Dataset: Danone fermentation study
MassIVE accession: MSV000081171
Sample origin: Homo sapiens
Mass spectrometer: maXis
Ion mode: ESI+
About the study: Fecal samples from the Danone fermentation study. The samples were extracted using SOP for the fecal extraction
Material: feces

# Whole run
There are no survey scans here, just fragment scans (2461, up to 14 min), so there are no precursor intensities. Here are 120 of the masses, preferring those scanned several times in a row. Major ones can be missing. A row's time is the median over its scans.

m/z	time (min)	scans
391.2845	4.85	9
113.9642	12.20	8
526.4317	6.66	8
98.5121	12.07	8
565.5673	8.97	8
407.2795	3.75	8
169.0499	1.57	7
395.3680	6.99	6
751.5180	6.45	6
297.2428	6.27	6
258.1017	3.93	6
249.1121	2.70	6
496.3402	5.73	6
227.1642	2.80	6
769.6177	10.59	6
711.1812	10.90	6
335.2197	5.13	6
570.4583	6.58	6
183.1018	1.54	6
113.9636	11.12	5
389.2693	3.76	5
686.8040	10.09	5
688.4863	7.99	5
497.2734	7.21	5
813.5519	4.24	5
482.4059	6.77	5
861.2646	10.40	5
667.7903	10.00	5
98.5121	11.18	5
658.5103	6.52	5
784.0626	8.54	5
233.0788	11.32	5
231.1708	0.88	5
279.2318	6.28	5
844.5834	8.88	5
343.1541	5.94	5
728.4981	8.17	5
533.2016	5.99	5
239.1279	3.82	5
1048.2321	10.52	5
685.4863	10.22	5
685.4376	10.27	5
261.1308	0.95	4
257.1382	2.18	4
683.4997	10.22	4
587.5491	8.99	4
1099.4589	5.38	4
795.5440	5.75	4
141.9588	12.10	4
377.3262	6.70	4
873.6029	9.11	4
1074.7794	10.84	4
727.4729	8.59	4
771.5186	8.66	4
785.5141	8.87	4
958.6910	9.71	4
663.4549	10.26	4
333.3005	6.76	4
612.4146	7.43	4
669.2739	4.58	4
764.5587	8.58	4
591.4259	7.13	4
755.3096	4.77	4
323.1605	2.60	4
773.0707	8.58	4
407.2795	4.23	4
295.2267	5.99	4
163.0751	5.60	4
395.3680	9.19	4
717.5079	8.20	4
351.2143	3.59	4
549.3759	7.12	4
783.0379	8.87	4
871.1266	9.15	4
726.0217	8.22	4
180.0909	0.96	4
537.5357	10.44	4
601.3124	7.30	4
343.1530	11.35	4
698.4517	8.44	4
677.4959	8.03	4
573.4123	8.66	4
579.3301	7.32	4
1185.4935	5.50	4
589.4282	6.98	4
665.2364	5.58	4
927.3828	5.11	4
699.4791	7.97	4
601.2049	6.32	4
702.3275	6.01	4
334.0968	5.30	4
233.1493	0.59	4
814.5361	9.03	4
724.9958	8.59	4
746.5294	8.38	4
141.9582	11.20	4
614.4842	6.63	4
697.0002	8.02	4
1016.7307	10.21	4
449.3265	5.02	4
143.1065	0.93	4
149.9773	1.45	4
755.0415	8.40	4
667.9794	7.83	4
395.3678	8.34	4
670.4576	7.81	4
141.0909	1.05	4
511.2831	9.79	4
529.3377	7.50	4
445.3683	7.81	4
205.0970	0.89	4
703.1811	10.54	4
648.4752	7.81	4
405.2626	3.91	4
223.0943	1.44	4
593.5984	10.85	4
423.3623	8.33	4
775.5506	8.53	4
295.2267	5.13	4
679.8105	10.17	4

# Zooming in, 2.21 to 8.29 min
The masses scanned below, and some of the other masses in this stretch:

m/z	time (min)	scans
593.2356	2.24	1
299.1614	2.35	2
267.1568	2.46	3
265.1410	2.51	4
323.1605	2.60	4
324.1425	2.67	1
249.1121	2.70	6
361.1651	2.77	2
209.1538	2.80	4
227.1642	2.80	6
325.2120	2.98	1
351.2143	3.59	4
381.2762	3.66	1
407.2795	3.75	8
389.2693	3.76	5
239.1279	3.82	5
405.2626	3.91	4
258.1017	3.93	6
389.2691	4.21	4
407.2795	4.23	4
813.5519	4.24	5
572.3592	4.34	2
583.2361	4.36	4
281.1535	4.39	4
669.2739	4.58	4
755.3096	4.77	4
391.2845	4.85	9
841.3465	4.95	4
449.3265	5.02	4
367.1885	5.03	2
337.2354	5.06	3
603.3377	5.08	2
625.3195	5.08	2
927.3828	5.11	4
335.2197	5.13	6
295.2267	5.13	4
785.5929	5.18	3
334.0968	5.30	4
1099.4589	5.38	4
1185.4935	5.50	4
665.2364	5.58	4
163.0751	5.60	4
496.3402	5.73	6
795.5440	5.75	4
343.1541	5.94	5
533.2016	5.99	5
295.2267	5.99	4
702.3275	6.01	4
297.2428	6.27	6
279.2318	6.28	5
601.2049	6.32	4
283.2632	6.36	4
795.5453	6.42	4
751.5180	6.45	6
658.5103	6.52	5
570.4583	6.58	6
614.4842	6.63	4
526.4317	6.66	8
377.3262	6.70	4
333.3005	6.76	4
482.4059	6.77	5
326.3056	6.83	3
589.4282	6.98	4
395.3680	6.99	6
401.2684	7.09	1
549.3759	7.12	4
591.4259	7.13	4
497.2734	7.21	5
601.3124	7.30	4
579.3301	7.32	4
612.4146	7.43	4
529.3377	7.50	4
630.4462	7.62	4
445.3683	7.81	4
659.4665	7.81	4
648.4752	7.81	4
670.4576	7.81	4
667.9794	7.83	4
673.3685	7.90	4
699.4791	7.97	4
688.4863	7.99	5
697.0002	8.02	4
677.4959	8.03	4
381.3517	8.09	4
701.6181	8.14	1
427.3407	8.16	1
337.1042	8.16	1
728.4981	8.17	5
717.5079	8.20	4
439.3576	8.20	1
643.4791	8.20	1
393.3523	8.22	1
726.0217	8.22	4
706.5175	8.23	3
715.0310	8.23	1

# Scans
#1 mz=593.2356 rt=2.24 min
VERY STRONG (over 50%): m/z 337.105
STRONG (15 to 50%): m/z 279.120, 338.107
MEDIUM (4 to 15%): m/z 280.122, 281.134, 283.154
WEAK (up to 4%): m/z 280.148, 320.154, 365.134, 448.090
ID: Best ion formula, uncertain: C31H38NaO10+. This ion alone may not settle the call. (p = 0.50).
Peaks:
  m/z 279.120 C13H20NaO5+
  m/z 283.154 C15H23O5+
  m/z 337.105 C18H18NaO5+

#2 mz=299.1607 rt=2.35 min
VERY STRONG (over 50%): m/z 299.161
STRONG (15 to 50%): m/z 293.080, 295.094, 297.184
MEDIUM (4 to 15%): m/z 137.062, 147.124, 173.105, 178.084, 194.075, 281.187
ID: By mass alone: 147.124 C5H15N4O+.

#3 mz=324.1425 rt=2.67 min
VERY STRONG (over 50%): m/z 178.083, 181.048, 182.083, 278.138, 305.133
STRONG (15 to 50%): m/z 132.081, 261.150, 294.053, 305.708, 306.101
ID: Neutral losses: C6H10O4 to 178.083. By mass alone: 132.081 C9H10N+.

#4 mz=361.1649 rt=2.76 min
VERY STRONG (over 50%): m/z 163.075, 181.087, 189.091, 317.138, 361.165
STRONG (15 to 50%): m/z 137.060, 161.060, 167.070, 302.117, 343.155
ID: Ion formula C20H25O6+; adduct and structure open. (p = 0.99).
Peaks:
  m/z 137.060 C8H9O2+
  m/z 161.060 C10H9O2+
  m/z 163.075 C10H11O2+
  m/z 167.070 C9H11O3+
  m/z 189.091 C12H13O2+
  m/z 317.138 C18H21O5+ (C2H4O lost)
  m/z 361.165 C20H25O6+ (precursor)

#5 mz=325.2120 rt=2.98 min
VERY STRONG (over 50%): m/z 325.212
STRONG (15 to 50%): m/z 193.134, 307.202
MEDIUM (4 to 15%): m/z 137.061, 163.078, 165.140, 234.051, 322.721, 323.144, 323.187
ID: Unassigned.

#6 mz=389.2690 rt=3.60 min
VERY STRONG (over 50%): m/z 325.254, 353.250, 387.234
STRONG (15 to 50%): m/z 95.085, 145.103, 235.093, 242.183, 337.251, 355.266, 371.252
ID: Best ion formula, uncertain: C24H37O4+.

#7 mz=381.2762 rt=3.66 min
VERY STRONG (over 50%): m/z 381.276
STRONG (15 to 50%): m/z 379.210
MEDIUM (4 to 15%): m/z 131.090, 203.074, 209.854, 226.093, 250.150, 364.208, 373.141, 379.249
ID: No confident match or formula.

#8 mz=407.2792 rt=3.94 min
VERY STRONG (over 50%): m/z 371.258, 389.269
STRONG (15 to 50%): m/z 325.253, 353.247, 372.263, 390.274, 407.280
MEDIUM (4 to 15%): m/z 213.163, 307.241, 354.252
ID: C24H38O5, [M+H]+: 3-alpha-7-beta-12-keto or an isomer (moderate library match). CC(CCC(=O)O)C1CCC2C3C(O)CC4CC(O)CCC4(C)C3CC(=O)C12C. Compound class: Steroids and steroid derivatives.
Peaks:
  m/z 213.163 C16H21+
  m/z 307.241 C23H31+
  m/z 325.253 C23H33O+
  m/z 353.247 C24H33O2+ (3 H2O lost)
  m/z 371.258 C24H35O3+ (2 H2O lost)
  m/z 389.269 C24H37O4+ (H2O lost)
  m/z 407.280 C24H39O5+ (precursor)

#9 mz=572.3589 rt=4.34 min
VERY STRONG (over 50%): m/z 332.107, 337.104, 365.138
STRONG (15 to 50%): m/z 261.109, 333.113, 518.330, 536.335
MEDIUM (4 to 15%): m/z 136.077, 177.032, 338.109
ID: Ion formula C33H50NO7+; adduct and structure open. This scan alone may not settle the call. Some main peaks are unassigned, so the spectrum may be mixed.

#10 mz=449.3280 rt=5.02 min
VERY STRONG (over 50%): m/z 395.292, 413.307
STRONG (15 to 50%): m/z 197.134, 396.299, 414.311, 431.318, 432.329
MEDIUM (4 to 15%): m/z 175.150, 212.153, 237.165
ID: Best ion formula, uncertain: C27H45O5+. This scan alone may not settle the call.

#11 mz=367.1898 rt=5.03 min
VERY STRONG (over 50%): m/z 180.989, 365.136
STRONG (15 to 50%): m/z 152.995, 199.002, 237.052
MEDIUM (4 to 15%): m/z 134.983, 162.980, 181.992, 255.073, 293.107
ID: Best ion formula, uncertain: C16H32O7P+. (p = 0.62).
Peaks:
  m/z 134.983 C3H4O4P+
  m/z 152.995 C3H6O5P+
  m/z 180.989 C4H6O6P+
  m/z 237.052 C8H14O6P+

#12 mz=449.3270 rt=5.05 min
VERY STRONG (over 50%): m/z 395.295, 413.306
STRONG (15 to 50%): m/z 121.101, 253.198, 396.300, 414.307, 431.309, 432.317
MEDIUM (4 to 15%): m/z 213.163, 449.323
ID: Ion formula C27H45O5+; adduct and structure open. This scan alone may not settle the call.

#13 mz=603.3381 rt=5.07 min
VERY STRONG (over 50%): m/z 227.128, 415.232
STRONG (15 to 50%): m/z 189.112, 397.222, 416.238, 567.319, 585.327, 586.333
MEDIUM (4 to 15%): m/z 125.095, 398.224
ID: Best ion formula, uncertain: C30H51O12+.
Peaks:
  m/z 125.095 C8H13O+
  m/z 189.112 C9H17O4+
  m/z 227.128 C12H19O4+
  m/z 397.222 C21H33O7+
  m/z 415.232 C21H35O8+
  m/z 585.327 C30H49O11+ (H2O lost)

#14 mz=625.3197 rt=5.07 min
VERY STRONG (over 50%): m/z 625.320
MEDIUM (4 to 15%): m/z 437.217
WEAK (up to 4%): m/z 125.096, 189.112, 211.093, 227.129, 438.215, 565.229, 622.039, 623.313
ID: Best ion formula, uncertain: C30H50NaO12+. This scan alone may not settle the call. (p = 0.80).
Peaks:
  m/z 125.096 C8H13O+
  m/z 189.112 C9H17O4+
  m/z 211.093 C9H16NaO4+
  m/z 437.217 C23H33O8+
  m/z 625.320 C30H50NaO12+ (precursor)

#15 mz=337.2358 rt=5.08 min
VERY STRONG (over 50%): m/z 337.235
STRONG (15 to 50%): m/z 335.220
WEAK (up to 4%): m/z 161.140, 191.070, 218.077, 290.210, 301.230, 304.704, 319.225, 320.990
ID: Best ion formula, uncertain: C18H34NaO4+. This scan alone may not settle the call.

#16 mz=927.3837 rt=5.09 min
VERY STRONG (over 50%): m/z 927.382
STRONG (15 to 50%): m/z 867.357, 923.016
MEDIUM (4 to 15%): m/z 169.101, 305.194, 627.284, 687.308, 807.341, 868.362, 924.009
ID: By mass alone: 169.101 C13H13+.

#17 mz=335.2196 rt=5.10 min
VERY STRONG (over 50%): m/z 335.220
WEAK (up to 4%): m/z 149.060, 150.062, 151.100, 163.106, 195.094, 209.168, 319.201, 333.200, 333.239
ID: Best ion formula, uncertain: C18H32NaO4+. This scan alone may not settle the call.

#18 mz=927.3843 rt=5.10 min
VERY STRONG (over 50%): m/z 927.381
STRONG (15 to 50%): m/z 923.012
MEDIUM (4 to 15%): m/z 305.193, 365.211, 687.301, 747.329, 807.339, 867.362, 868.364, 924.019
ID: Neutral losses: C2H4O2 to 867.362.

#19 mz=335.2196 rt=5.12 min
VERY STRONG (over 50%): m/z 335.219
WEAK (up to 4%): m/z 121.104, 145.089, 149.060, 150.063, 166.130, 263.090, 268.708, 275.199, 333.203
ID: Ion formula C18H32NaO4+; adduct and structure open. This scan alone may not settle the call.

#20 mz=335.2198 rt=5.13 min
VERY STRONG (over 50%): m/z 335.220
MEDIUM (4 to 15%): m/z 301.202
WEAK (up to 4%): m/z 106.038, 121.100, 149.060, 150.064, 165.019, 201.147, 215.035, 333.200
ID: Best ion formula, uncertain: C18H32NaO4+. This scan alone may not settle the call.

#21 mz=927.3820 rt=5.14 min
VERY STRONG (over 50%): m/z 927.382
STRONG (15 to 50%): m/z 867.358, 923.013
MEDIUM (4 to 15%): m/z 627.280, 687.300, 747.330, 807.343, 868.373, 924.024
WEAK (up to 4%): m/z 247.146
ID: Neutral losses: C2H4O2 to 867.358.

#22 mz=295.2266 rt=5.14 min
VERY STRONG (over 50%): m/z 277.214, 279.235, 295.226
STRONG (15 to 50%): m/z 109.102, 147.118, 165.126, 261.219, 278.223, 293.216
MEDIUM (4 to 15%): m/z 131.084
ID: Ion formula C18H31O3+; adduct and structure open.

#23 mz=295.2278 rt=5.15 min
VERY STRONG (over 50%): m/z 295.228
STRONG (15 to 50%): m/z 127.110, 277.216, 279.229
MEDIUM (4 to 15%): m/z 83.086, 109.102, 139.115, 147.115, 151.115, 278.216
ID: Best ion formula, uncertain: C18H31O3+. This scan alone may not settle the call.

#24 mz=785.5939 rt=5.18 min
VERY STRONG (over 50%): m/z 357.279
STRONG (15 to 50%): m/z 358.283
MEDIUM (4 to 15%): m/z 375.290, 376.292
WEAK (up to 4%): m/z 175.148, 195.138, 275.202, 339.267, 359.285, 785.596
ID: Ion formula C48H81O8+; adduct and structure open.

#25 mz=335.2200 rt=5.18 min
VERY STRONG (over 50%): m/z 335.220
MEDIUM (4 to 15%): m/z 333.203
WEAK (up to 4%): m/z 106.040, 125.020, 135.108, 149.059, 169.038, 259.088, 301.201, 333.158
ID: Best ion formula, uncertain: C18H32NaO4+. This scan alone may not settle the call.

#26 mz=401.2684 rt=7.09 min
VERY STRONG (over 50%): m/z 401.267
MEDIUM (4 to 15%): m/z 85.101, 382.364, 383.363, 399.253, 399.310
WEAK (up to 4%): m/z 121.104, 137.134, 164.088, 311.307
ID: By mass alone: 85.101 C6H13+.

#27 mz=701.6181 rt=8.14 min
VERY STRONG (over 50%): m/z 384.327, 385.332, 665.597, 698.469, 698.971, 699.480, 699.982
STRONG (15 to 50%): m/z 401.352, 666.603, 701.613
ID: Best ion formula, uncertain: C44H81N2O4+.

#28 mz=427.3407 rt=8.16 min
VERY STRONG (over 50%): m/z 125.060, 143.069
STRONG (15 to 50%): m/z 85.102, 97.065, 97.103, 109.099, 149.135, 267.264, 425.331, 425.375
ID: Best ion formula, uncertain: C25H47O5+. This scan alone may not settle the call. (p = 0.83).
Peaks:
  m/z 85.102 C6H13+
  m/z 97.065 C6H9O+
  m/z 125.060 C7H9O2+
  m/z 143.069 C7H11O3+

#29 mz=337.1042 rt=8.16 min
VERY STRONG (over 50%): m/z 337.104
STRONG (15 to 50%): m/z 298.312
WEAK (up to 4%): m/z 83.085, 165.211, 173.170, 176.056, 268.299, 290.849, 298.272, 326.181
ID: Best ion formula, uncertain: C18H18NaO5+. This scan alone may not settle the call.

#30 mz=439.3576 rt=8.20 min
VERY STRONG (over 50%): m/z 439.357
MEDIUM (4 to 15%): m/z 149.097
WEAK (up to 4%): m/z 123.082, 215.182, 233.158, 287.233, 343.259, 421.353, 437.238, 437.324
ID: Ion formula C30H47O2+; adduct and structure open. This scan alone may not settle the call.

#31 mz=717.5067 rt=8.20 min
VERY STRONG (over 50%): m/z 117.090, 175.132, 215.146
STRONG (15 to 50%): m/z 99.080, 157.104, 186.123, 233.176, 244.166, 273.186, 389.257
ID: By mass alone: 117.090 C6H13O2+.

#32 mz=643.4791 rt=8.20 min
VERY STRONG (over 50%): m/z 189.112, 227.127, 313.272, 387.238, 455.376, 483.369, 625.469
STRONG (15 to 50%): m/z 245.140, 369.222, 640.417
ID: Ion formula C36H67O9+; adduct and structure open.

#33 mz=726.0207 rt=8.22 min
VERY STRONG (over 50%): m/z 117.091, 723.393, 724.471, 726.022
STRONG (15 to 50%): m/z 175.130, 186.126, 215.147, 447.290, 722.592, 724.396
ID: By mass alone: 117.091 C6H13O2+.

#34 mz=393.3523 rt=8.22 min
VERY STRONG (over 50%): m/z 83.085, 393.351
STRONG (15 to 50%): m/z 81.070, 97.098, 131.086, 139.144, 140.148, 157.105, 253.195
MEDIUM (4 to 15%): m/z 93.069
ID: Best ion formula, uncertain: C29H45+. This scan alone may not settle the call. (p = 0.76).
Peaks:
  m/z 81.070 C6H9+
  m/z 83.085 C6H11+
  m/z 93.069 C7H9+
  m/z 131.086 C10H11+
  m/z 253.195 C19H25+
  m/z 393.351 C29H45+ (precursor)

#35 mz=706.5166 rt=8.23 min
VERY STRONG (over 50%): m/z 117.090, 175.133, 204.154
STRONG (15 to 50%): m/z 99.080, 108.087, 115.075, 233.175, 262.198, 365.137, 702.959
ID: By mass alone: 117.090 C6H13O2+, 115.075 C6H11O2+, 99.080 C6H11O+.

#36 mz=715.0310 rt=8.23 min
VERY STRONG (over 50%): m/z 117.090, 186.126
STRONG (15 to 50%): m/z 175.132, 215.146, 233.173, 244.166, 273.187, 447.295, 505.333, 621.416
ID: Not annotated.

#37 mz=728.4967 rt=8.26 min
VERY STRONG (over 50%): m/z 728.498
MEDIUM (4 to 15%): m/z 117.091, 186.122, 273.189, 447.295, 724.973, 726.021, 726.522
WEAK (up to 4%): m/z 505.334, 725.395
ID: By mass alone: 117.091 C6H13O2+.

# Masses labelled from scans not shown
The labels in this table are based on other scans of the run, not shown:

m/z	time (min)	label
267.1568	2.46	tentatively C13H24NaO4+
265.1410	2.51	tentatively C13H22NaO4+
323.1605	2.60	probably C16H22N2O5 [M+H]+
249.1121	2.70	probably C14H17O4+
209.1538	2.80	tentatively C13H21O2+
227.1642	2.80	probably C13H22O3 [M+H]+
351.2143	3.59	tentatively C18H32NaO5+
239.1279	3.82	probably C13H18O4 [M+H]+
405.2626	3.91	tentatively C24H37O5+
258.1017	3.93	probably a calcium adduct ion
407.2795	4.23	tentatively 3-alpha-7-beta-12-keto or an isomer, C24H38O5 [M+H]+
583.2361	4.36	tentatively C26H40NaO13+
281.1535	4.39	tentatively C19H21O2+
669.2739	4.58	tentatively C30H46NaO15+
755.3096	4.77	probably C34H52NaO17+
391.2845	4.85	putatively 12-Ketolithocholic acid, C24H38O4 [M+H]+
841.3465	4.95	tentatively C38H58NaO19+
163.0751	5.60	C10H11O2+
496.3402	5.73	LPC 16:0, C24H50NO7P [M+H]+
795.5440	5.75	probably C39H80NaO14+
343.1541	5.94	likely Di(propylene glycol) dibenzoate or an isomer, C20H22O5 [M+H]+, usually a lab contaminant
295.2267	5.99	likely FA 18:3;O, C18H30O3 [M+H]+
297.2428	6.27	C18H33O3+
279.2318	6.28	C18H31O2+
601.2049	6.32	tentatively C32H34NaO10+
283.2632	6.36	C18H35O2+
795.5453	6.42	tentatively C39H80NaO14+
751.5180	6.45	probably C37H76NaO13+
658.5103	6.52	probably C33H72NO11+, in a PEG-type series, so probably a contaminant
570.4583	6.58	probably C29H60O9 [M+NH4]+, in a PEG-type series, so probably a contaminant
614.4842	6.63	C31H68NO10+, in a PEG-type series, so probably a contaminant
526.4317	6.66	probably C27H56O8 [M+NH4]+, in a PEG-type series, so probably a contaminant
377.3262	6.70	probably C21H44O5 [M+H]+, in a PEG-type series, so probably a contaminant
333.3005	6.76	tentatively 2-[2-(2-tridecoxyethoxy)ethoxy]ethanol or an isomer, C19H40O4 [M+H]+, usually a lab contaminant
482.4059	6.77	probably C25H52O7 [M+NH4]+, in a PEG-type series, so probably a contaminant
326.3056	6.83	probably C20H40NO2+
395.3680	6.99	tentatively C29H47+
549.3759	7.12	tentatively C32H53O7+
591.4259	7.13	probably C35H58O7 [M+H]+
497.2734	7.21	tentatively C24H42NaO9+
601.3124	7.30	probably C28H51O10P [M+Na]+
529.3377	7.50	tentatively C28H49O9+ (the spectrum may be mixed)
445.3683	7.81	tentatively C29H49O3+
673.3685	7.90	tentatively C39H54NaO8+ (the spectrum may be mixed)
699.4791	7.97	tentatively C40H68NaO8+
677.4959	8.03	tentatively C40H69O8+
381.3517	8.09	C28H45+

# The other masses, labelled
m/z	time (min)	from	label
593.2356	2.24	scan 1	tentatively C31H38NaO10+
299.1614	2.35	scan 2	no label
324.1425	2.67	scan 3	no label
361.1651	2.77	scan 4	C20H25O6+
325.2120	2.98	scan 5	no label
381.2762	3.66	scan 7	no label
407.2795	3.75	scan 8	tentatively 3-alpha-7-beta-12-keto or an isomer, C24H38O5 [M+H]+
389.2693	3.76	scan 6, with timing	probably [M+H-H2O]+ of the molecule that gives 407.2795 (tentatively 3-alpha-7-beta-12-keto or an isomer)
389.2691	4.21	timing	probably [M+H-H2O]+ of the molecule that gives 407.2795 (tentatively 3-alpha-7-beta-12-keto or an isomer)
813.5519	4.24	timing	probably [2M+H]+ of the molecule that gives 407.2795 (tentatively 3-alpha-7-beta-12-keto or an isomer)
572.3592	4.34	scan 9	probably C33H50NO7+ (the spectrum may be mixed)
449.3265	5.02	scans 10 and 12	tentatively C27H45O5+
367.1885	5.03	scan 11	tentatively C16H32O7P+
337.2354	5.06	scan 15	tentatively C18H34NaO4+
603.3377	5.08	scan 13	tentatively C30H51O12+
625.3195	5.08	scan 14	tentatively C30H50NaO12+
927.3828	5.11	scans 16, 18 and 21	no label
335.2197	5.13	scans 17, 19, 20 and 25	tentatively C18H32NaO4+
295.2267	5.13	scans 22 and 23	probably C18H31O3+
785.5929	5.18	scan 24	probably C48H81O8+
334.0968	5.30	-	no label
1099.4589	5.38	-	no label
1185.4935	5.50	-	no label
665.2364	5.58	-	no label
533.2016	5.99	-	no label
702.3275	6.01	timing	probably [2M+NH4]+ of the molecule that gives 343.1541 (likely Di(propylene glycol) dibenzoate or an isomer), usually a lab contaminant
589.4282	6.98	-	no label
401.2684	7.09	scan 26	no label
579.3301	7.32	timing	probably [M+H]+ of the molecule that gives 601.3124 (C28H51O10P)
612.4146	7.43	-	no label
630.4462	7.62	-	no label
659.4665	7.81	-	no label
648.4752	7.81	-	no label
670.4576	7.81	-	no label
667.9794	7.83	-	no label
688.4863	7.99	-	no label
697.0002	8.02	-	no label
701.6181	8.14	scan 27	tentatively C44H81N2O4+
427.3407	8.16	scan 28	tentatively C25H47O5+
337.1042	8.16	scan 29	tentatively C18H18NaO5+
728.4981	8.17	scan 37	no label
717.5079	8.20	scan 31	no label
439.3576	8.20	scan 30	probably C30H47O2+
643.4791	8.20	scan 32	probably C36H67O9+
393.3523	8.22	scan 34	tentatively C29H45+
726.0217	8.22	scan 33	no label
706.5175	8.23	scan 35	no label
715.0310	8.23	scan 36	no label

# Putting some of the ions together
- At 3.75 min, 2 masses probably come from one molecule, tentatively 3-alpha-7-beta-12-keto or an isomer (C24H38O5): 407.2795 [M+H]+ and 389.2693 [M+H-H2O]+.
- At 4.23 min, 3 masses probably come from one molecule, tentatively 3-alpha-7-beta-12-keto or an isomer (C24H38O5): 407.2795 [M+H]+, 389.2691 [M+H-H2O]+ and 813.5519 [2M+H]+.
- At 5.94 min, 2 masses probably come from one molecule, likely Di(propylene glycol) dibenzoate or an isomer (C20H22O5), usually a lab contaminant: 343.1541 [M+H]+ and 702.3275 [2M+NH4]+.
- At 7.30 min, 2 masses probably come from one molecule, C28H51O10P: 601.3124 [M+Na]+ and 579.3301 [M+H]+.